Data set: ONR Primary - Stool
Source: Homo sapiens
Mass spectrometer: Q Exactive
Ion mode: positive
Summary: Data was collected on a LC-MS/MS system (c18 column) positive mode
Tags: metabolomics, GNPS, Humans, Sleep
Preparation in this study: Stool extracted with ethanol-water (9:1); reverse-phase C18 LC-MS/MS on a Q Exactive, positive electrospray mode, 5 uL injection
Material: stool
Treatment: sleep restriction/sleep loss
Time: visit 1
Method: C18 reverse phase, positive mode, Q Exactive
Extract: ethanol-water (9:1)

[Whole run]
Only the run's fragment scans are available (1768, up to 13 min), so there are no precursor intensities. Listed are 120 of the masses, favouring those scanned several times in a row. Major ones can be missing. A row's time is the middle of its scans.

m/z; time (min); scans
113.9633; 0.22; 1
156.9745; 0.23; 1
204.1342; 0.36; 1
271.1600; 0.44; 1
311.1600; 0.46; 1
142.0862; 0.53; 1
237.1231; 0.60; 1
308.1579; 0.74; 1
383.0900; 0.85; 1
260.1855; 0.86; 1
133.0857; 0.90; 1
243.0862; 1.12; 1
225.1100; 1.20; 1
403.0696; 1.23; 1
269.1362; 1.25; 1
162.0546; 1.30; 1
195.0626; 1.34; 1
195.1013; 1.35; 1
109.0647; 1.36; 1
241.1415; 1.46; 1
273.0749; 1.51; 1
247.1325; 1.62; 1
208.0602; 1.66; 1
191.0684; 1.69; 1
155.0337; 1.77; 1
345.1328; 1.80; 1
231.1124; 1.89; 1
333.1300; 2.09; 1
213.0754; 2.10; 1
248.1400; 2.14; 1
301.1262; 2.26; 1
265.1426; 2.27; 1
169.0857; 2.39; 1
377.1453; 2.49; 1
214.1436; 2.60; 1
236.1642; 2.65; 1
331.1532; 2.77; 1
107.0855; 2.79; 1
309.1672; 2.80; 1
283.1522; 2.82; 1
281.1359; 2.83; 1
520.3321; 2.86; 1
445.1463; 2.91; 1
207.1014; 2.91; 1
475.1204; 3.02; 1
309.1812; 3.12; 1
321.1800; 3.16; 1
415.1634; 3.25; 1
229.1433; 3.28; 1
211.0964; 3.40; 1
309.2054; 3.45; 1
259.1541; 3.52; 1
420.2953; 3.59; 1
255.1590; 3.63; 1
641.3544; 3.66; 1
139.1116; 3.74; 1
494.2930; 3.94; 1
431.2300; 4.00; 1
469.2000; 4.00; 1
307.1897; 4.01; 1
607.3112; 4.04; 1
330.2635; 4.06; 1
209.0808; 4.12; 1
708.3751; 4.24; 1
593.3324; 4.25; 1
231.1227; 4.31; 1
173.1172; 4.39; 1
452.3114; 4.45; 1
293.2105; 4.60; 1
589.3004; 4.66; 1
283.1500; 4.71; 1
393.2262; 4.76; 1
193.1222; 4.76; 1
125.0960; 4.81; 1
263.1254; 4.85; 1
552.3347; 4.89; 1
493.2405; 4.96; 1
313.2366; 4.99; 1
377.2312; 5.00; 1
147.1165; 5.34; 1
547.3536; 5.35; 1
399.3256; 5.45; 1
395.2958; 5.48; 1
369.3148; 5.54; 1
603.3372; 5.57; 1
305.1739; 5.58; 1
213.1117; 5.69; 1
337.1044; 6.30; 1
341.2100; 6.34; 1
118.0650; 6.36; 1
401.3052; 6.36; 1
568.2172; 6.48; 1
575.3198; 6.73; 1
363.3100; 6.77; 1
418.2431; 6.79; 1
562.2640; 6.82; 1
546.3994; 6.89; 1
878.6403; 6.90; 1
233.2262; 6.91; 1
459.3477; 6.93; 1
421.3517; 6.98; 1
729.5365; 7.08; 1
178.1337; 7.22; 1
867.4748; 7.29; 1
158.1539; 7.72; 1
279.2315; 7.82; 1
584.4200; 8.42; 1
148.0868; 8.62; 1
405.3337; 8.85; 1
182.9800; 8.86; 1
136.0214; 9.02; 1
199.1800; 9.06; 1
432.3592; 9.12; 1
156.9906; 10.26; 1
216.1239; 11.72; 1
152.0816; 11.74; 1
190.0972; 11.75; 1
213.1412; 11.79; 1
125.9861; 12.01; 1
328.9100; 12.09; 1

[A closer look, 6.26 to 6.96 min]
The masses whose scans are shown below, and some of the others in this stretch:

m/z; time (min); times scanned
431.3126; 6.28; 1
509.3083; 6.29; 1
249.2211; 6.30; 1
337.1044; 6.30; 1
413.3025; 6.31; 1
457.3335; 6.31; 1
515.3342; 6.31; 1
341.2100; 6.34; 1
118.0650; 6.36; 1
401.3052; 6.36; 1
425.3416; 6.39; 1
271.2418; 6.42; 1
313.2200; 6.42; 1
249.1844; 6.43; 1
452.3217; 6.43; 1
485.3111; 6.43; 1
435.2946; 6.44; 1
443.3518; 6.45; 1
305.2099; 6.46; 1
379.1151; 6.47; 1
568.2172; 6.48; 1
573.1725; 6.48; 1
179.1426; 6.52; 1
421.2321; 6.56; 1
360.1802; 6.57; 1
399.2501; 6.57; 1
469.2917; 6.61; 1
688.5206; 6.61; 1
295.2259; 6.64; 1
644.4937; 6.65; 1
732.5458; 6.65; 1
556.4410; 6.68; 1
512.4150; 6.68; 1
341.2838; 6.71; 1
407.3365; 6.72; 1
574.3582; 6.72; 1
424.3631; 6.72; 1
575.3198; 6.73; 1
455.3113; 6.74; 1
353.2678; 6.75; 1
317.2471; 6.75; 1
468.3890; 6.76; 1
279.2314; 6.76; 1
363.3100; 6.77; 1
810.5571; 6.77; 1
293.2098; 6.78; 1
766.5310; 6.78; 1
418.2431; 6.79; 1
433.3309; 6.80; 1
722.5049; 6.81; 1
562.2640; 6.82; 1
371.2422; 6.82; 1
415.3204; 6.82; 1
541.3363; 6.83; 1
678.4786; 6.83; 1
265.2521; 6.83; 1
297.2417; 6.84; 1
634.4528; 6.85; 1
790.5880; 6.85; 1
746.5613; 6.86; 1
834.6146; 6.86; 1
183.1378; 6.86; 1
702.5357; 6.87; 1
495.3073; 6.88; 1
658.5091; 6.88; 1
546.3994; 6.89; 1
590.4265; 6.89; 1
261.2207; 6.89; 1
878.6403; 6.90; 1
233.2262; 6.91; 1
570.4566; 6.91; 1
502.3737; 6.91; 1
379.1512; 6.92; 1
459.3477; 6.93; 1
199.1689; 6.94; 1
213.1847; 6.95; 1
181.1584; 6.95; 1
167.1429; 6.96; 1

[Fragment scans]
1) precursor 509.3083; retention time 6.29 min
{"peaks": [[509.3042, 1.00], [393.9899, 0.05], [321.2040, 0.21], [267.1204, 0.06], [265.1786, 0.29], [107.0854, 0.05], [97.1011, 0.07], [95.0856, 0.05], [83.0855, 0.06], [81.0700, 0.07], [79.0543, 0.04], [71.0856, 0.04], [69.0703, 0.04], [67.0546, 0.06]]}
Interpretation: Low-mass fragments fit 107.0854 C8H11+, 97.1011 C7H13+, 95.0856 C7H11+, 83.0855 C6H11+, 81.0700 C6H9+, 79.0543 C6H7+, 71.0856 C5H11+, 69.0703 C5H9+, 67.0546 C5H7+. Formula: undetermined. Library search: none.

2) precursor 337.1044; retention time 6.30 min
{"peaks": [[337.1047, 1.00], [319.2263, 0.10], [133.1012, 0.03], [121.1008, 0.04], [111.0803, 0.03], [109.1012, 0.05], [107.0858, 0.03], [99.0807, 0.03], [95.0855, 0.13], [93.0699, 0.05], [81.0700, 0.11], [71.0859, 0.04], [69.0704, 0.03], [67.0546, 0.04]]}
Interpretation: C18H18NaO5+; most likely C18H18O5 as [M+Na]+. No structure assigned. (p = 0.86).
Fragment ions: 337.1047 precursor | 133.1012 C10H13+ | 121.1008 C9H13+ | 111.0803 C7H11O+ | 109.1012 C8H13+ | 107.0858 C8H11+ | 99.0807 C6H11O+ | 95.0855 C7H11+ | 93.0699 C7H9+ | 81.0700 C6H9+ | 71.0859 C5H11+ | 69.0704 C5H9+ | 67.0546 C5H7+

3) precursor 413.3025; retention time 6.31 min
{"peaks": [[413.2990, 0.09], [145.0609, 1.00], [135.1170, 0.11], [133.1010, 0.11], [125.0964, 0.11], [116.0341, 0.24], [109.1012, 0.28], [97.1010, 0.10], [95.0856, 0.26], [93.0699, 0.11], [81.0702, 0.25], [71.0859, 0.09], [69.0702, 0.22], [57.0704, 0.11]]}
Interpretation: Best ion formula, uncertain: C22H41N2O5+. This scan alone may not settle the call. (p = 0.80).
Fragment ions: 413.2990 precursor | 145.0609 C5H9N2O3+ | 135.1170 C10H15+ | 133.1010 C10H13+ | 125.0964 C8H13O+ | 116.0341 C4H6NO3+ | 109.1012 C8H13+ | 97.1010 C7H13+ | 95.0856 C7H11+ | 93.0699 C7H9+ | 81.0702 C6H9+ | 71.0859 C5H11+ | 69.0702 C5H9+ | 57.0704 C4H9+

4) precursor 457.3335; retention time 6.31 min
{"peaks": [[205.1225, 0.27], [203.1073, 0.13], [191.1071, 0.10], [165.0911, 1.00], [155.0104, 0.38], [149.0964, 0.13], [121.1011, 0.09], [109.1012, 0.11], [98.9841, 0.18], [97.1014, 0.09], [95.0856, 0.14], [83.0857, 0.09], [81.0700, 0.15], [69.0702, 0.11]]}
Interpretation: Low-mass fragments fit 149.0964 C10H13O+, 121.1011 C9H13+, 109.1012 C8H13+, 97.1014 C7H13+, 95.0856 C7H11+, 83.0857 C6H11+, 81.0700 C6H9+, 69.0702 C5H9+. Formula: undetermined. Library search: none.

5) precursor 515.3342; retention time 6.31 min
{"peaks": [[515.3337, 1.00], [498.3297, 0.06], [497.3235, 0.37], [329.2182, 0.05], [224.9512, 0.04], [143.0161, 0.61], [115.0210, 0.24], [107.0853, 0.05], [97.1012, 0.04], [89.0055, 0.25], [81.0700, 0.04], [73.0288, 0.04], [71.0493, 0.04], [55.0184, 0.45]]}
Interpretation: Neutral losses: H2O to 497.3235. Low-mass fragments fit 107.0853 C8H11+, 97.1012 C7H13+, 81.0700 C6H9+, 73.0288 C3H5O2+, 71.0493 C4H7O+, 55.0184 C3H3O+. Formula: undetermined. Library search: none.

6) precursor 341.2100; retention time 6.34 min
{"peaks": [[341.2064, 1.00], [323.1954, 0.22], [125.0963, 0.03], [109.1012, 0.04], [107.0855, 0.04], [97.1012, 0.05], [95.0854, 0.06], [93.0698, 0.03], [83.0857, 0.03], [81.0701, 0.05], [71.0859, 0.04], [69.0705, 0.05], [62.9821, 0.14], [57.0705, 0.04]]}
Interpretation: Low-mass fragments fit 125.0963 C8H13O+, 109.1012 C8H13+, 107.0855 C8H11+, 97.1012 C7H13+, 95.0854 C7H11+, 93.0698 C7H9+, 83.0857 C6H11+, 81.0701 C6H9+, 71.0859 C5H11+, 69.0705 C5H9+, 57.0705 C4H9+. Formula: undetermined. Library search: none.

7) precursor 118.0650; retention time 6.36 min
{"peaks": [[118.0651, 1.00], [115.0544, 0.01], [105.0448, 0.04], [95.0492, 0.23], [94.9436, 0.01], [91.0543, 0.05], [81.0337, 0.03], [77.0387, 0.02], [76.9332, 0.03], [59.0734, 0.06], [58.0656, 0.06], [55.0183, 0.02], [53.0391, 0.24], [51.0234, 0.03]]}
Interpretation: Ion formula C8H8N+; adduct and structure open.

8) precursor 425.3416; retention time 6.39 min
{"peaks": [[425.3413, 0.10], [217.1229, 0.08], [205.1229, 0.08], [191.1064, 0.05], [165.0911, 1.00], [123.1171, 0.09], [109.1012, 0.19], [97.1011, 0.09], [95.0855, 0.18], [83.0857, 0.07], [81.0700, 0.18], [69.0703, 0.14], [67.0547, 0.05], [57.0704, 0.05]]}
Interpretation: Tentatively alpha-Tocotrienol, CC(C)=CCCC(C)=CCCC(C)=CCCC1(C)CCc2c(C)c(O)c(C)c(C)c2O1 (C29H44O2, [M+H]+). (p = 0.66). Class: Prenol lipids.
Structure candidates for C29H44O2 [M+H]+, most likely first: 0.66 alpha-Tocotrienol, CC(C)=CCCC(C)=CCCC(C)=CCCC1(C)CCc2c(C)c(O)c(C)c(C)c2O1 | 0.03 C=CC(=C(C)CCC=C(C)CCCC(C)C)C1(C)CCc2c(C)c(O)c(C)c(C)c2O1 | 0.31 none of these
Fragment ions: 425.3413 precursor | 217.1229 C14H17O2+ | 205.1229 C13H17O2+ | 191.1064 C12H15O2+ | 165.0911 C10H13O2+ | 123.1171 C9H15+ | 109.1012 C8H13+ | 97.1011 C7H13+ | 95.0855 C7H11+ | 83.0857 C6H11+ | 81.0700 C6H9+ | 69.0703 C5H9+ | 67.0547 C5H7+ | 57.0704 C4H9+

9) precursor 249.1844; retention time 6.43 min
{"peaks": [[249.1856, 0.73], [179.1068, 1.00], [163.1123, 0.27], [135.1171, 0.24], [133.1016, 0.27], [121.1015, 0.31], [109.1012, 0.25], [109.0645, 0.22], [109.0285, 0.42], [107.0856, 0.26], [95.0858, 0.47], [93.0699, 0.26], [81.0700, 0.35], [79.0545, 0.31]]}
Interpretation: Ion formula C16H25O2+; adduct and structure open. This scan alone may not settle the call. (p = 0.98).
Fragment ions: 249.1856 precursor | 179.1068 C11H15O2+ (C5H10 lost) | 163.1123 C11H15O+ (C5H10O lost) | 135.1171 C10H15+ (C6H10O2 lost) | 133.1016 C10H13+ (C6H12O2 lost) | 121.1015 C9H13+ (C7H12O2 lost) | 109.1012 C8H13+ (C8H12O2 lost) | 109.0645 C7H9O+ (C9H16O lost) | 109.0285 C6H5O2+ (C10H20 lost) | 107.0856 C8H11+ (C8H14O2 lost) | 95.0858 C7H11+ (C9H14O2 lost) | 93.0699 C7H9+ (C9H16O2 lost) | 81.0700 C6H9+ (C10H16O2 lost) | 79.0545 C6H7+ (C10H18O2 lost)

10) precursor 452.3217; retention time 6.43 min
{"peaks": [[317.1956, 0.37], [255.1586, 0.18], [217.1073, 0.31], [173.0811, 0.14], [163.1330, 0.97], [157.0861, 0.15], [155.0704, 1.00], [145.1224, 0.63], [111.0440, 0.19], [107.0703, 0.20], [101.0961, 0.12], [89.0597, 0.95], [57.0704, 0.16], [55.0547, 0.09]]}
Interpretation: [M+NH4]+ of C22H42O8, probably Bis[2-(2-butoxyethoxy)ethyl] hexandioate, CCCCOCCOCCOC(=O)CCCCC(=O)OCCOCCOCCCC. (p = 0.71).
Structure candidates for C22H42O8 [M+NH4]+, most likely first: 0.71 Bis[2-(2-butoxyethoxy)ethyl] hexandioate, CCCCOCCOCCOC(=O)CCCCC(=O)OCCOCCOCCCC | 0.03 bis[2-(2-butoxyethoxy)ethyl] 2-propylpropanedioate, CCCCOCCOCCOC(=O)C(CCC)C(=O)OCCOCCOCCCC | 0.26 none of these
Fragment ions: 217.1073 C10H17O5+ | 173.0811 C8H13O4+ | 163.1330 C8H19O3+ (*OCCOCCOCCCC) | 157.0861 C8H13O3+ | 155.0704 C8H11O3+ | 145.1224 C8H17O2+ (*CCOCCOCCCC) | 111.0440 C6H7O2+ | 107.0703 C4H11O3+ | 101.0961 C6H13O+ (*CCOCCCC) | 89.0597 C4H9O2+ | 57.0704 C4H9+ (*CCCC) | 55.0547 C4H7+

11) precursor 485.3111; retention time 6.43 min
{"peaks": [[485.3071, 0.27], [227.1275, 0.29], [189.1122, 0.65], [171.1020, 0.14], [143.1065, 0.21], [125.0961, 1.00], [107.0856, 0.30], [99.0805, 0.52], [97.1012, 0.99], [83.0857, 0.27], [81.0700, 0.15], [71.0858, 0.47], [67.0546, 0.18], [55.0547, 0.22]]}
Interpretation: Ranked ion formulas (unconfirmed): C26H45O8+ 0.61. If C26H45O8+: fragment formulas: 227.1275 C12H19O4+, 189.1122 C9H17O4+, 171.1020 C9H15O3+, 143.1065 C8H15O2+, 125.0961 C8H13O+, 107.0856 C8H11+, 99.0805 C6H11O+, 97.1012 C7H13+, 83.0857 C6H11+, 81.0700 C6H9+, 71.0858 C5H11+, 67.0546 C5H7+, 55.0547 C4H7+. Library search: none.

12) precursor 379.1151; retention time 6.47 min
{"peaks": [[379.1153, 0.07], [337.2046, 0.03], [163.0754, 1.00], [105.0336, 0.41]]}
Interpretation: C20H20NaO6+; most likely C20H20O6 as [M+Na]+. No structure assigned. (p = 0.79).
Structure candidates for C20H20O6 [M+Na]+, most likely first: 0.06 CC(COC(=O)C(C)OC(=O)c1ccccc1)OC(=O)c1ccccc1 (in silico) | 0.04 CC(COC(=O)c1ccccc1)OC(=O)C(C)OC(=O)c1ccccc1 (in silico) | 0.90 none of these
Fragment ions: 379.1153 precursor | 163.0754 C10H11O2+ | 105.0336 C7H5O+

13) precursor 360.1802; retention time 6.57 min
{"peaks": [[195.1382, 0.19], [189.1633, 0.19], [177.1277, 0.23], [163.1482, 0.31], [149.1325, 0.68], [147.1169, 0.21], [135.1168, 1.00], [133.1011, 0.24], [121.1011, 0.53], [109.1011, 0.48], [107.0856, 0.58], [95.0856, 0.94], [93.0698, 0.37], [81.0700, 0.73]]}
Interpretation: Best ion formula, uncertain: C20H26NO5+. The call may need more than this one scan. (p = 0.56).
Fragment ions: 195.1382 C12H19O2+ (C8H7NO3 lost) | 189.1633 C14H21+ (C6H5NO5 lost) | 177.1277 C12H17O+ (C8H9NO4 lost) | 163.1482 C12H19+ (C8H7NO5 lost) | 149.1325 C11H17+ | 147.1169 C11H15+ | 135.1168 C10H15+ | 133.1011 C10H13+ | 121.1011 C9H13+ | 109.1011 C8H13+ | 107.0856 C8H11+ | 95.0856 C7H11+ | 93.0698 C7H9+ | 81.0700 C6H9+

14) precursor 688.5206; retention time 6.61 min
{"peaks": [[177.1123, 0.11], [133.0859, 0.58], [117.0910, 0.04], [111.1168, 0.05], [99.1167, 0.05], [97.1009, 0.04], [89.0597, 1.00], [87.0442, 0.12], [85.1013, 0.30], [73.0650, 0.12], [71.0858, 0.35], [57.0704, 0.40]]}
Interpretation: Tentatively CCCCCCCCCCCCOCCOCCOCCOCCOCCOCCOCCOCCOCCOCCOCCO or a related isomer (C34H70O12, [M+NH4]+). (p = 0.57). Class: Organooxygen compounds.
Fragment ions: 177.1123 C8H17O4+ | 133.0859 C6H13O3+ | 117.0910 C6H13O2+ | 111.1168 C8H15+ | 99.1167 C7H15+ | 97.1009 C7H13+ | 89.0597 C4H9O2+ | 87.0442 C4H7O2+ | 85.1013 C6H13+ | 73.0650 C4H9O+ | 71.0858 C5H11+ | 57.0704 C4H9+

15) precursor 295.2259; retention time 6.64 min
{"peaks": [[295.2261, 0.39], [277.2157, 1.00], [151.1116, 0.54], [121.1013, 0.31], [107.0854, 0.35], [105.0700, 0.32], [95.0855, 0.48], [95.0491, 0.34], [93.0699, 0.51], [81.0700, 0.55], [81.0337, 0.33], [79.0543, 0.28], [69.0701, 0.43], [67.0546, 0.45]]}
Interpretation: A weak lead: FA 18:3;O, C18H30O3, [M+H]+. (p = 0.55).
Fragment ions: 295.2261 precursor | 277.2157 C18H29O2+ (H2O lost) | 151.1116 C10H15O+ (C8H16O2 lost) | 121.1013 C9H13+ (C9H18O3 lost) | 107.0854 C8H11+ (C10H20O3 lost) | 105.0700 C8H9+ (C10H22O3 lost) | 95.0855 C7H11+ | 95.0491 C6H7O+ | 93.0699 C7H9+ | 81.0700 C6H9+ | 81.0337 C5H5O+ | 79.0543 C6H7+ | 69.0701 C5H9+ | 67.0546 C5H7+

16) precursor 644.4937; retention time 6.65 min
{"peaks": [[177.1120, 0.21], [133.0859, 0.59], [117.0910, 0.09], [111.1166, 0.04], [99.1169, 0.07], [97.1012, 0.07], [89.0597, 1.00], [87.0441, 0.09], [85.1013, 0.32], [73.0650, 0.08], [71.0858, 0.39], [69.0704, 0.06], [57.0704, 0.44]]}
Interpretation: Tentatively CCCCCCCCCCCCOCCOCCOCCOCCOCCOCCOCCOCCOCCOCCO or a related isomer (C32H66O11, [M+NH4]+). (p = 0.54). Class: Organooxygen compounds.
Fragment ions: 177.1120 C8H17O4+ | 133.0859 C6H13O3+ | 117.0910 C6H13O2+ | 99.1169 C7H15+ | 97.1012 C7H13+ | 89.0597 C4H9O2+ | 87.0441 C4H7O2+ | 85.1013 C6H13+ | 73.0650 C4H9O+ | 71.0858 C5H11+ | 69.0704 C5H9+ | 57.0704 C4H9+

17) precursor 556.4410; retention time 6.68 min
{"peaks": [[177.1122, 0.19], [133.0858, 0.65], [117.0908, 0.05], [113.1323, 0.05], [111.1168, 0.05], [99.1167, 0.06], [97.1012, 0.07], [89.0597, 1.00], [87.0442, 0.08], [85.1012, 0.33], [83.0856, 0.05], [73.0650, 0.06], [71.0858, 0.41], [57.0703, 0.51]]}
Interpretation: [M+NH4]+ of C28H58O9; probably Octaethylene glycol monododecyl ether, CCCCCCCCCCCCOCCOCCOCCOCCOCCOCCOCCOCCO or a near isomer. (p = 0.74).
Fragment ions: 177.1122 C8H17O4+ | 133.0858 C6H13O3+ | 117.0908 C6H13O2+ | 113.1323 C8H17+ | 111.1168 C8H15+ | 99.1167 C7H15+ | 97.1012 C7H13+ | 89.0597 C4H9O2+ | 87.0442 C4H7O2+ | 85.1012 C6H13+ | 83.0856 C6H11+ | 73.0650 C4H9O+ | 71.0858 C5H11+ | 57.0703 C4H9+

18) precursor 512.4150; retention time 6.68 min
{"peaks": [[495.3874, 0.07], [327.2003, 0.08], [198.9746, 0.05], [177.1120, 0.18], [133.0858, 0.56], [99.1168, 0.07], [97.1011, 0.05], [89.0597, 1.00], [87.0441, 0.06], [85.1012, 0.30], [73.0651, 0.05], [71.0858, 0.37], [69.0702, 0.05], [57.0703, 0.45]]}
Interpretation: Tentatively Dodecylheptaglycol, CCCCCCCCCCCCOCCOCCOCCOCCOCCOCCOCCO or a related isomer (C26H54O8, [M+NH4]+). (p = 0.54). Class: Organooxygen compounds.
Fragment ions: 495.3874 C26H55O8+ (NH3 lost) | 327.2003 C14H31O8+ (C12H27N lost) | 177.1120 C8H17O4+ | 133.0858 C6H13O3+ | 99.1168 C7H15+ | 97.1011 C7H13+ | 89.0597 C4H9O2+ | 87.0441 C4H7O2+ | 85.1012 C6H13+ | 73.0651 C4H9O+ | 71.0858 C5H11+ | 69.0702 C5H9+ | 57.0703 C4H9+

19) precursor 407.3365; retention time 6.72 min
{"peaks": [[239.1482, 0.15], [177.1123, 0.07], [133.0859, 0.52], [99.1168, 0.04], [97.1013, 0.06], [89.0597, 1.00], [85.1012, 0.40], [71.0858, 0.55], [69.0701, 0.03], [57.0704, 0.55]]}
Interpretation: Neutral formula C22H46O6 ([M+H]+); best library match Laureth-5, SMILES CCCCCCCCCCCCOCCOCCOCCOCCOCCO. Chain isomers are possible. Class: Organic oxygen compounds / Organooxygen compounds.
Fragment ions: 239.1482 C10H23O6+ (C12H24 lost) | 99.1168 C7H15+ | 97.1013 C7H13+ | 85.1012 C6H13+ | 71.0858 C5H11+ | 69.0701 C5H9+ | 57.0704 C4H9+

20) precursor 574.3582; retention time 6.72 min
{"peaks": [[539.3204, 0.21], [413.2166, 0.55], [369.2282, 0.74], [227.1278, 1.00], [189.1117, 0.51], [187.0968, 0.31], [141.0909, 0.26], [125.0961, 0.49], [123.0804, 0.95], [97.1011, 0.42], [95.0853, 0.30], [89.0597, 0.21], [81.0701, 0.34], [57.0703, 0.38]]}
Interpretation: Best ion formula, uncertain: C29H52NO10+.
Fragment ions: 539.3204 C29H47O9+ (H2O + NH3 lost) | 413.2166 C21H33O8+ (C8H19NO2 lost) | 369.2282 C20H33O6+ | 227.1278 C12H19O4+ | 189.1117 C9H17O4+ | 187.0968 C9H15O4+ | 141.0909 C8H13O2+ | 125.0961 C8H13O+ | 123.0804 C8H11O+ | 97.1011 C7H13+ | 95.0853 C7H11+ | 89.0597 C4H9O2+ | 81.0701 C6H9+ | 57.0703 C4H9+

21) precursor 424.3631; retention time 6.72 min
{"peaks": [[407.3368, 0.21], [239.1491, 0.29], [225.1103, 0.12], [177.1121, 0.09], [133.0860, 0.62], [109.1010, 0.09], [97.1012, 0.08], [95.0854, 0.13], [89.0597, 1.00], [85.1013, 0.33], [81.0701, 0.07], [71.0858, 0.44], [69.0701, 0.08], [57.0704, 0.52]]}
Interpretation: Comes out with scan 19, and the two masses fit one molecule, C22H46O6, as [M+H]+ there and [M+NH4]+ here. Tentatively Laureth-5, CCCCCCCCCCCCOCCOCCOCCOCCOCCO or a related isomer (C22H46O6, [M+NH4]+). (p = 0.68). Class: Organooxygen compounds.
Fragment ions: 407.3368 C22H47O6+ (NH3 lost) | 239.1491 C10H23O6+ (C12H27N lost) | 109.1010 C8H13+ | 97.1012 C7H13+ | 95.0854 C7H11+ | 85.1013 C6H13+ | 81.0701 C6H9+ | 71.0858 C5H11+ | 69.0701 C5H9+ | 57.0704 C4H9+

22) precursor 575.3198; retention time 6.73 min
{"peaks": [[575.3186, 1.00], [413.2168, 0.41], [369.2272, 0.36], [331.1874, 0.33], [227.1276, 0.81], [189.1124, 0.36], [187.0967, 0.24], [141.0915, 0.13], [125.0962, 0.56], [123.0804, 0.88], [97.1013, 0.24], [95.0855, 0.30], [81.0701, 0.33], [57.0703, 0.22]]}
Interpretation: Low-mass fragments fit 141.0915 C8H13O2+, 125.0962 C8H13O+, 123.0804 C8H11O+, 97.1013 C7H13+, 95.0855 C7H11+, 81.0701 C6H9+, 57.0703 C4H9+. Formula: undetermined. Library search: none.

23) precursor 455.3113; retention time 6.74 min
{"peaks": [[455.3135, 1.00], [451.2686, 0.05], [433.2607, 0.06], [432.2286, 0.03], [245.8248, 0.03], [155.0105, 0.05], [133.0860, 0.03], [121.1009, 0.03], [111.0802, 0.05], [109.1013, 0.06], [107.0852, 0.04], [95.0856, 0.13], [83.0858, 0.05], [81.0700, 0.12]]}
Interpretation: Best ion formula, uncertain: C27H44NaO4+. This ion alone may not settle the call. (p = 0.66).
Fragment ions: 455.3135 precursor | 121.1009 C9H13+ | 111.0802 C7H11O+ | 109.1013 C8H13+ | 107.0852 C8H11+ | 95.0856 C7H11+ | 83.0858 C6H11+ | 81.0700 C6H9+

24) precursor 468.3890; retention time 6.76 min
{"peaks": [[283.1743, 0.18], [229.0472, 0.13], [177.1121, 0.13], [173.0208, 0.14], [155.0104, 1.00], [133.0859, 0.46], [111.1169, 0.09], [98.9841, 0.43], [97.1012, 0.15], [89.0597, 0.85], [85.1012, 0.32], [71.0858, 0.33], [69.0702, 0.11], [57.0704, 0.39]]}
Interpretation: C24H54NO7+; most likely C24H50O7 as [M+NH4]+. No structure assigned. (p = 0.81). Class: Organooxygen compounds.
Structure candidates for C24H50O7 [M+NH4]+, most likely first: 0.16 Hexaethylene glycol monododecyl ether, CCCCCCCCCCCCOCCOCCOCCOCCOCCOCCO | 0.06 CCCCCCCC(CCCC)OCCOCCOCCOCCOCCOCCO | 0.05 CCCCCCCCCCC(C)OCCOCCOCCOCCOCCOCCO (in silico) | 0.73 none of these
Fragment ions: 283.1743 C12H27O7+ (C12H27N lost) | 111.1169 C8H15+ | 97.1012 C7H13+ | 85.1012 C6H13+ | 71.0858 C5H11+ | 69.0702 C5H9+ | 57.0704 C4H9+

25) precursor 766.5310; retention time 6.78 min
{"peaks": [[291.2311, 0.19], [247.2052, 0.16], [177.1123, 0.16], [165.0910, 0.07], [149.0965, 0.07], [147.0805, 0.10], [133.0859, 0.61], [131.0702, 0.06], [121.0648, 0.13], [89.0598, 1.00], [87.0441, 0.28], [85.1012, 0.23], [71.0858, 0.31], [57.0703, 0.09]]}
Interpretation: Tentatively CCCCCCCCCc1ccc(OCCOCCOCCOCCOCCOCCOCCOCCOCCOCCOCCOCCO)cc1 or a related isomer (C39H72O13, [M+NH4]+). (p = 0.53).
Structure candidates for C39H72O13 [M+NH4]+, most likely first: 0.34 CCCCCCCCCc1ccc(OCCOCCOCCOCCOCCOCCOCCOCCOCCOCCOCCOCCO)cc1 | 0.10 CCCCCCC(C)(C)c1ccc(OCCOCCOCCOCCOCCOCCOCCOCCOCCOCCOCCOCCO)cc1 | 0.06 CCC(C)CCC(CC)c1ccc(OCCOCCOCCOCCOCCOCCOCCOCCOCCOCCOCCOCCO)cc1 | 0.03 CCCCC(CCCC)c1ccc(OCCOCCOCCOCCOCCOCCOCCOCCOCCOCCOCCOCCO)cc1 | 0.47 none of these
Fragment ions: 291.2311 C19H31O2+ | 247.2052 C17H27O+ | 177.1123 C8H17O4+ | 165.0910 C10H13O2+ | 149.0965 C10H13O+ | 147.0805 C10H11O+ | 133.0859 C6H13O3+ | 131.0702 C6H11O3+ | 121.0648 C8H9O+ | 89.0598 C4H9O2+ | 87.0441 C4H7O2+ | 85.1012 C6H13+ | 71.0858 C5H11+ | 57.0703 C4H9+

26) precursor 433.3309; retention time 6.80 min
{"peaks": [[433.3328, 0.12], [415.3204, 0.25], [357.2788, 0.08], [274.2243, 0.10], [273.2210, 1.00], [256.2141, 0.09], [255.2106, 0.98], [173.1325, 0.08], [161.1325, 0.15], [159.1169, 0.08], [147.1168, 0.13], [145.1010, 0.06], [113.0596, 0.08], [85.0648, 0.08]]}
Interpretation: Tentatively Barbourgenin, CC1C2C(CC3C4CCC5CC(O)CCC5(C)C4CCC32C)OC12CCC(CO)CO2 or a related isomer (C27H44O4, [M+H]+). (p = 0.50).
Fragment ions: 433.3328 precursor | 415.3204 C27H43O3+ (H2O lost) | 357.2788 C24H37O2+ (C3H8O2 lost) | 273.2210 C19H29O+ (C8H16O3 lost) | 255.2106 C19H27+ (C8H18O4 lost) | 173.1325 C13H17+ | 161.1325 C12H17+ | 159.1169 C12H15+ | 147.1168 C11H15+ | 145.1010 C11H13+ | 113.0596 C6H9O2+ | 85.0648 C5H9O+

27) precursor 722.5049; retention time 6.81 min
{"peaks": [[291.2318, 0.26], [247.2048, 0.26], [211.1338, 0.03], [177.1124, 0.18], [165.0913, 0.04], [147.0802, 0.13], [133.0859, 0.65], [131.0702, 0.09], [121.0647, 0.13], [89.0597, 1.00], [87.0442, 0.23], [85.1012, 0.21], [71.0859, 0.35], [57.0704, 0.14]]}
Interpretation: Tentatively CCCCCCCCCc1ccc(OCCOCCOCCOCCOCCOCCOCCOCCOCCOCCOCCO)cc1 or a related isomer (C37H68O12, [M+NH4]+). (p = 0.53).
Structure candidates for C37H68O12 [M+NH4]+, most likely first: 0.37 CCCCCCCCCc1ccc(OCCOCCOCCOCCOCCOCCOCCOCCOCCOCCOCCO)cc1 | 0.11 CCCCCCC(C)(C)c1ccc(OCCOCCOCCOCCOCCOCCOCCOCCOCCOCCOCCO)cc1 | 0.06 CCC(C)CCC(CC)c1ccc(OCCOCCOCCOCCOCCOCCOCCOCCOCCOCCOCCO)cc1 | 0.46 none of these
Fragment ions: 291.2318 C19H31O2+ | 247.2048 C17H27O+ | 177.1124 C8H17O4+ | 147.0802 C10H11O+ | 133.0859 C6H13O3+ | 131.0702 C6H11O3+ | 121.0647 C8H9O+ | 89.0597 C4H9O2+ | 87.0442 C4H7O2+ | 85.1012 C6H13+ | 71.0859 C5H11+ | 57.0704 C4H9+

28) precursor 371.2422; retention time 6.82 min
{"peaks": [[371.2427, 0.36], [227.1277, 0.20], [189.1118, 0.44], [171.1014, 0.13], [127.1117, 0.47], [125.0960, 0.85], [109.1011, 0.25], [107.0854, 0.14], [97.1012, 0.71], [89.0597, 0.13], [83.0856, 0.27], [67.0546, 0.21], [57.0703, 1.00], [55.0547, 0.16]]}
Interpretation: Best ion formula, uncertain: C20H35O6+. (p = 0.88).
Fragment ions: 371.2427 precursor | 227.1277 C12H19O4+ (C8H16O2 lost) | 189.1118 C9H17O4+ (C11H18O2 lost) | 171.1014 C9H15O3+ | 127.1117 C8H15O+ | 125.0960 C8H13O+ | 109.1011 C8H13+ | 107.0854 C8H11+ | 97.1012 C7H13+ | 89.0597 C4H9O2+ | 83.0856 C6H11+ | 67.0546 C5H7+ | 57.0703 C4H9+ | 55.0547 C4H7+

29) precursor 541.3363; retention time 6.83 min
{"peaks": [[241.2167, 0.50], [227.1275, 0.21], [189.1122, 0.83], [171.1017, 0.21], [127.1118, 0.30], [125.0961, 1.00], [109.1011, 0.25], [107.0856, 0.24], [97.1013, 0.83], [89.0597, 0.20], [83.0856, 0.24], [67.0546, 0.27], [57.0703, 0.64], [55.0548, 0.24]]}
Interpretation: Best ion formula, uncertain: C29H49O9+. (p = 0.59).
Fragment ions: 241.2167 C15H29O2+ | 227.1275 C12H19O4+ | 189.1122 C9H17O4+ | 171.1017 C9H15O3+ | 127.1118 C8H15O+ | 125.0961 C8H13O+ | 109.1011 C8H13+ | 107.0856 C8H11+ | 97.1013 C7H13+ | 89.0597 C4H9O2+ | 83.0856 C6H11+ | 67.0546 C5H7+ | 57.0703 C4H9+ | 55.0548 C4H7+

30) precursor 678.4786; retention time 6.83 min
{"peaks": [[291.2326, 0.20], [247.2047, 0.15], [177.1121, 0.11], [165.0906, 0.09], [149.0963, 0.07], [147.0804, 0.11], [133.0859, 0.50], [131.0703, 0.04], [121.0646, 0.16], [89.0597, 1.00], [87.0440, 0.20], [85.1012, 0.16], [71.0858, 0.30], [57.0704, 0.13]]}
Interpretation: C35H68NO11+; most likely C35H64O11 as [M+NH4]+. No structure assigned. (p = 0.99). Class: Phenol ethers.
Structure candidates for C35H64O11 [M+NH4]+, most likely first: 0.29 CCCCCCCCCc1ccc(OCCOCCOCCOCCOCCOCCOCCOCCOCCOCCO)cc1 | 0.14 CCCCCCC(C)(C)c1ccc(OCCOCCOCCOCCOCCOCCOCCOCCOCCOCCO)cc1 | 0.06 CC(C)C(C)CC(C)(C)c1ccc(OCCOCCOCCOCCOCCOCCOCCOCCOCCOCCO)cc1 | 0.03 CC(C)CCCCCCc1ccc(OCCOCCOCCOCCOCCOCCOCCOCCOCCOCCO)cc1 | 0.48 none of these
Fragment ions: 291.2326 C19H31O2+ | 247.2047 C17H27O+ | 177.1121 C8H17O4+ | 165.0906 C10H13O2+ | 149.0963 C10H13O+ | 147.0804 C10H11O+ | 133.0859 C6H13O3+ | 121.0646 C8H9O+ | 89.0597 C4H9O2+ | 87.0440 C4H7O2+ | 85.1012 C6H13+ | 71.0858 C5H11+ | 57.0704 C4H9+

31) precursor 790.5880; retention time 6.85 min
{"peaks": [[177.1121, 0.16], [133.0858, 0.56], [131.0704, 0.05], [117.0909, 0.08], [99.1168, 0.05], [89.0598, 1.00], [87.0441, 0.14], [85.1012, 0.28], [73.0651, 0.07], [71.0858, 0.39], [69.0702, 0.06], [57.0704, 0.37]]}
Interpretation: C39H84NO14+; most likely C39H80O14 as [M+NH4]+. No structure assigned. (p = 0.90). Class: Organooxygen compounds.
Structure candidates for C39H80O14 [M+NH4]+, most likely first: 0.26 CCCCCCCCCCCCCOCCOCCOCCOCCOCCOCCOCCOCCOCCOCCOCCOCCOCCO | 0.05 CC(C)CCCCCCCCCCOCCOCCOCCOCCOCCOCCOCCOCCOCCOCCOCCOCCOCCO | 0.69 none of these
Fragment ions: 177.1121 C8H17O4+ | 133.0858 C6H13O3+ | 131.0704 C6H11O3+ | 117.0909 C6H13O2+ | 99.1168 C7H15+ | 89.0598 C4H9O2+ | 87.0441 C4H7O2+ | 85.1012 C6H13+ | 73.0651 C4H9O+ | 71.0858 C5H11+ | 69.0702 C5H9+ | 57.0704 C4H9+

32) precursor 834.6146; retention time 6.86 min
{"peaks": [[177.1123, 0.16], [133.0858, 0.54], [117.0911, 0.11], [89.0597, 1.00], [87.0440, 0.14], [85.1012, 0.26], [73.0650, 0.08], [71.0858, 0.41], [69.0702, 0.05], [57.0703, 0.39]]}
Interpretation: C41H88NO15+; most likely C41H84O15 as [M+NH4]+. No structure assigned. (p = 0.83).
Structure candidates for C41H84O15 [M+NH4]+, most likely first: 0.28 CCCCCCCCCCCCCOCCOCCOCCOCCOCCOCCOCCOCCOCCOCCOCCOCCOCCOCCO | 0.06 CC(C)CCCCCCCCCCOCCOCCOCCOCCOCCOCCOCCOCCOCCOCCOCCOCCOCCOCCO | 0.66 none of these
Fragment ions: 177.1123 C8H17O4+ | 133.0858 C6H13O3+ | 117.0911 C6H13O2+ | 89.0597 C4H9O2+ | 87.0440 C4H7O2+ | 85.1012 C6H13+ | 73.0650 C4H9O+ | 71.0858 C5H11+ | 69.0702 C5H9+ | 57.0703 C4H9+

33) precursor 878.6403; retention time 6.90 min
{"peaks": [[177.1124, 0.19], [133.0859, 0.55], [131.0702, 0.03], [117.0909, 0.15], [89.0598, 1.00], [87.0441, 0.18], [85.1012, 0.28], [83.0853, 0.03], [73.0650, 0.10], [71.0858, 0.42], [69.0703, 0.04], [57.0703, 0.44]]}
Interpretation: Tentatively CCCCCCCCCCCCCOCCOCCOCCOCCOCCOCCOCCOCCOCCOCCOCCOCCOCCOCCOCCO or a related isomer (C43H88O16, [M+NH4]+). (p = 0.51). Class: Organooxygen compounds.
Structure candidates for C43H88O16 [M+NH4]+, most likely first: 0.28 CCCCCCCCCCCCCOCCOCCOCCOCCOCCOCCOCCOCCOCCOCCOCCOCCOCCOCCOCCO | 0.07 CC(C)CCCCCCCCCCOCCOCCOCCOCCOCCOCCOCCOCCOCCOCCOCCOCCOCCOCCOCCO | 0.65 none of these
Fragment ions: 177.1124 C8H17O4+ | 133.0859 C6H13O3+ | 117.0909 C6H13O2+ | 89.0598 C4H9O2+ | 87.0441 C4H7O2+ | 85.1012 C6H13+ | 73.0650 C4H9O+ | 71.0858 C5H11+ | 57.0703 C4H9+

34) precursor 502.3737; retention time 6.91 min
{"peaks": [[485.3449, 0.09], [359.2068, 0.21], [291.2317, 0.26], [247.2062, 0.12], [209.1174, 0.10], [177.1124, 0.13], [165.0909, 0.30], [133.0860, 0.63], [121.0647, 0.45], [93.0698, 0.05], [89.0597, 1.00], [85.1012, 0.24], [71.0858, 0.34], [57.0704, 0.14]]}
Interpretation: C27H52NO7+; most likely C27H48O7 as [M+NH4]+. No structure assigned. (p = 0.97). Class: Benzene and substituted derivatives.
Structure candidates for C27H48O7 [M+NH4]+, most likely first: 0.21 CCCCCCC(C)(C)c1ccc(OCCOCCOCCOCCOCCOCCO)cc1 | 0.14 CCCCCCCCCc1ccc(OCCOCCOCCOCCOCCOCCO)cc1 | 0.65 none of these
Fragment ions: 359.2068 C18H31O7+ (C9H21N lost) | 247.2062 C17H27O+ | 209.1174 C12H17O3+ | 165.0909 C10H13O2+ | 121.0647 C8H9O+ | 93.0698 C7H9+ | 85.1012 C6H13+ | 71.0858 C5H11+ | 57.0704 C4H9+

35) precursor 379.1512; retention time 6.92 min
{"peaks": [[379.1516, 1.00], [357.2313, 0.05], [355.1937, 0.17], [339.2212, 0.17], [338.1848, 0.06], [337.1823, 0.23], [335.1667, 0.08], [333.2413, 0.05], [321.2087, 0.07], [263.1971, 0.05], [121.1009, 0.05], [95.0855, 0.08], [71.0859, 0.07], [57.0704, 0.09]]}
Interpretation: Low-mass fragments fit 121.1009 C9H13+, 95.0855 C7H11+, 71.0859 C5H11+, 57.0704 C4H9+. Formula: undetermined. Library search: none.

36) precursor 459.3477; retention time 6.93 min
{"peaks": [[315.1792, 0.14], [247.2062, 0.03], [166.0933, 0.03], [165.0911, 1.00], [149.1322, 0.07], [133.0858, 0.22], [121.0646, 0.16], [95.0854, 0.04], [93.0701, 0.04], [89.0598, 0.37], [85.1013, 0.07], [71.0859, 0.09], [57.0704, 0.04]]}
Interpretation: C29H47O4+; most likely C29H46O4 as [M+H]+. No structure assigned. (p = 0.81). Class: Prenol lipids.
Fragment ions: 165.0911 C10H13O2+ | 149.1322 C11H17+ | 121.0646 C8H9O+ | 93.0701 C7H9+ | 85.1013 C6H13+ | 71.0859 C5H11+

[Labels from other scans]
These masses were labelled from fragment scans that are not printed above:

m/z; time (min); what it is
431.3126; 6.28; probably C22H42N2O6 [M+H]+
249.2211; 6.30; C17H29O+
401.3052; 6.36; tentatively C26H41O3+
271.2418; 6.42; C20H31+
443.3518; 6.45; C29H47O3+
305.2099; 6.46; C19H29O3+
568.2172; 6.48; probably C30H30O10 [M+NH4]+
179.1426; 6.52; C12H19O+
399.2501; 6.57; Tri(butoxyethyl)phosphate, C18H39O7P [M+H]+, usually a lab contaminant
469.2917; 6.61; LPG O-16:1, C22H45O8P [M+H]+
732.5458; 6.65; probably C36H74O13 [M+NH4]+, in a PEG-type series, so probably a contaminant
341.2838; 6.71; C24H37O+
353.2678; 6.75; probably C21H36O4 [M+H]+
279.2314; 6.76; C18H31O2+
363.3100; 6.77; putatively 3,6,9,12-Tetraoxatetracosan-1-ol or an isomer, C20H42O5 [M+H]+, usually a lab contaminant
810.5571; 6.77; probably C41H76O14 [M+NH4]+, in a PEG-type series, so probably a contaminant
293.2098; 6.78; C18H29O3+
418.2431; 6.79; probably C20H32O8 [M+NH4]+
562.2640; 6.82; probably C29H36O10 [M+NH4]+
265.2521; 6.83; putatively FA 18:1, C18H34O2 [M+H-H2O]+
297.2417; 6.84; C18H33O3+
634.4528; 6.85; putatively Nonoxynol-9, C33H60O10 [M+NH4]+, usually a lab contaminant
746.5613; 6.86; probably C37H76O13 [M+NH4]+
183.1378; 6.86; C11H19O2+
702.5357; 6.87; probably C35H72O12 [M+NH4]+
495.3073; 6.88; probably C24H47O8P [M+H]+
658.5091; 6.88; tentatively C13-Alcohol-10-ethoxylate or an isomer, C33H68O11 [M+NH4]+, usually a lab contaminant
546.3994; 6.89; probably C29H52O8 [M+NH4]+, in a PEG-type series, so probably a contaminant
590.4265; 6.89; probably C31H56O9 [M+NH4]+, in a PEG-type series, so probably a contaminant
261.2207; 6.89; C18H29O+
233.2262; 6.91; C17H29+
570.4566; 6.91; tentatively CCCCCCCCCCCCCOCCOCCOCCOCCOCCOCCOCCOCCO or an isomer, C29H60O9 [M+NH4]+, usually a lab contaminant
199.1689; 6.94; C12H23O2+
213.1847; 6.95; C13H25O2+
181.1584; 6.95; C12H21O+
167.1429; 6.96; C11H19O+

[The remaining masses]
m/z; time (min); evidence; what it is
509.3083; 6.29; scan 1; unknown
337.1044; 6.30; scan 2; probably C18H18O5 [M+Na]+
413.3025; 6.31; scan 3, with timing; probably [M+H-H2O]+ of the molecule that gives 431.3126 (C22H42N2O6)
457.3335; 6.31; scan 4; unknown
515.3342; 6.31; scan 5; unknown
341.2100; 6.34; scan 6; unknown
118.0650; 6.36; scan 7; probably C8H8N+
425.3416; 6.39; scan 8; tentatively alpha-Tocotrienol, C29H44O2 [M+H]+
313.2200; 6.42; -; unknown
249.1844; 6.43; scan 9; probably C16H25O2+
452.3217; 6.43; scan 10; likely Bis[2-(2-butoxyethoxy)ethyl] hexandioate, C22H42O8 [M+NH4]+, usually a lab contaminant
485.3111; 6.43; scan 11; unknown
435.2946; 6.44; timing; probably [M+H]+ of the molecule that gives 452.3217 (likely Bis[2-(2-butoxyethoxy)ethyl] hexandioate), usually a lab contaminant
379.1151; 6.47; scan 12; probably C20H20O6 [M+Na]+
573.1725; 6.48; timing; probably [M+Na]+ of the molecule that gives 568.2172 (C30H30O10)
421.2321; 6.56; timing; probably [M+Na]+ of the molecule that gives 399.2501 (Tri(butoxyethyl)phosphate), usually a lab contaminant
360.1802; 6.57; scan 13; tentatively C20H26NO5+
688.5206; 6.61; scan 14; tentatively CCCCCCCCCCCCOCCOCCOCCOCCOCCOCCOCCOCCOCCOCCOCCO or an isomer, C34H70O12 [M+NH4]+, usually a lab contaminant
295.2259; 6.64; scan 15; tentatively FA 18:3;O, C18H30O3 [M+H]+
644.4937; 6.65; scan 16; tentatively CCCCCCCCCCCCOCCOCCOCCOCCOCCOCCOCCOCCOCCOCCO or an isomer, C32H66O11 [M+NH4]+, usually a lab contaminant
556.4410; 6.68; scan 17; likely Octaethylene glycol monododecyl ether or an isomer, C28H58O9 [M+NH4]+, usually a lab contaminant
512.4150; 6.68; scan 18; tentatively Dodecylheptaglycol or an isomer, C26H54O8 [M+NH4]+, usually a lab contaminant
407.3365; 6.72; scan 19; putatively Laureth-5 or an isomer, C22H46O6 [M+H]+, usually a lab contaminant
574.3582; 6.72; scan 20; tentatively C29H52NO10+
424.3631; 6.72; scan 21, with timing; probably [M+NH4]+ of the molecule that gives 407.3365 (putatively Laureth-5 or an isomer), usually a lab contaminant
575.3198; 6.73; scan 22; unknown
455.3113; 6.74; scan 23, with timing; probably [M+Na]+ of the molecule that gives 433.3309 (tentatively Barbourgenin or an isomer)
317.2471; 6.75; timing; probably [M+H-2H2O]+ of the molecule that gives 353.2678 (C21H36O4)
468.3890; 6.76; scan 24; probably C24H50O7 [M+NH4]+, in a PEG-type series, so probably a contaminant
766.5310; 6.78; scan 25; tentatively CCCCCCCCCc1ccc(OCCOCCOCCOCCOCCOCCOCCOCCOCCOCCOCCOCCO)cc1 or an isomer, C39H72O13 [M+NH4]+, usually a lab contaminant
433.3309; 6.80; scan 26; tentatively Barbourgenin or an isomer, C27H44O4 [M+H]+
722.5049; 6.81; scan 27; tentatively CCCCCCCCCc1ccc(OCCOCCOCCOCCOCCOCCOCCOCCOCCOCCOCCO)cc1 or an isomer, C37H68O12 [M+NH4]+, usually a lab contaminant
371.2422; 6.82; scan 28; tentatively C20H35O6+
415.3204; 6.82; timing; probably [M+H-H2O]+ of the molecule that gives 433.3309 (tentatively Barbourgenin or an isomer)
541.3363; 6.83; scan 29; tentatively C29H49O9+
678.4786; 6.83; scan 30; probably C35H64O11 [M+NH4]+, in a PEG-type series, so probably a contaminant
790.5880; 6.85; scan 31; probably C39H80O14 [M+NH4]+
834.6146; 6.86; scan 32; probably C41H84O15 [M+NH4]+
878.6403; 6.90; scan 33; tentatively CCCCCCCCCCCCCOCCOCCOCCOCCOCCOCCOCCOCCOCCOCCOCCOCCOCCOCCOCCO or an isomer, C43H88O16 [M+NH4]+, usually a lab contaminant
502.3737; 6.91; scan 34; probably C27H48O7 [M+NH4]+, in a PEG-type series, so probably a contaminant
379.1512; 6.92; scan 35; unknown
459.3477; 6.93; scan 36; probably C29H46O4 [M+H]+

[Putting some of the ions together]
- At 6.28 min, 2 masses probably come from one molecule, C22H42N2O6: 431.3126 [M+H]+ and 413.3025 [M+H-H2O]+.
- At 6.43 min, 2 masses probably come from one molecule, likely Bis[2-(2-butoxyethoxy)ethyl] hexandioate (C22H42O8), usually a lab contaminant: 452.3217 [M+NH4]+ and 435.2946 [M+H]+.
- At 6.48 min, 2 masses probably come from one molecule, C30H30O10: 568.2172 [M+NH4]+ and 573.1725 [M+Na]+.
- At 6.57 min, 2 masses probably come from one molecule, Tri(butoxyethyl)phosphate (C18H39O7P), usually a lab contaminant: 399.2501 [M+H]+ and 421.2321 [M+Na]+.
- At 6.72 min, 2 masses probably come from one molecule, putatively Laureth-5 or an isomer (C22H46O6), usually a lab contaminant: 407.3365 [M+H]+ and 424.3631 [M+NH4]+.
- At 6.75 min, 2 masses probably come from one molecule, C21H36O4: 353.2678 [M+H]+ and 317.2471 [M+H-2H2O]+.
- At 6.80 min, 3 masses probably come from one molecule, tentatively Barbourgenin or an isomer (C27H44O4): 433.3309 [M+H]+, 455.3113 [M+Na]+ and 415.3204 [M+H-H2O]+.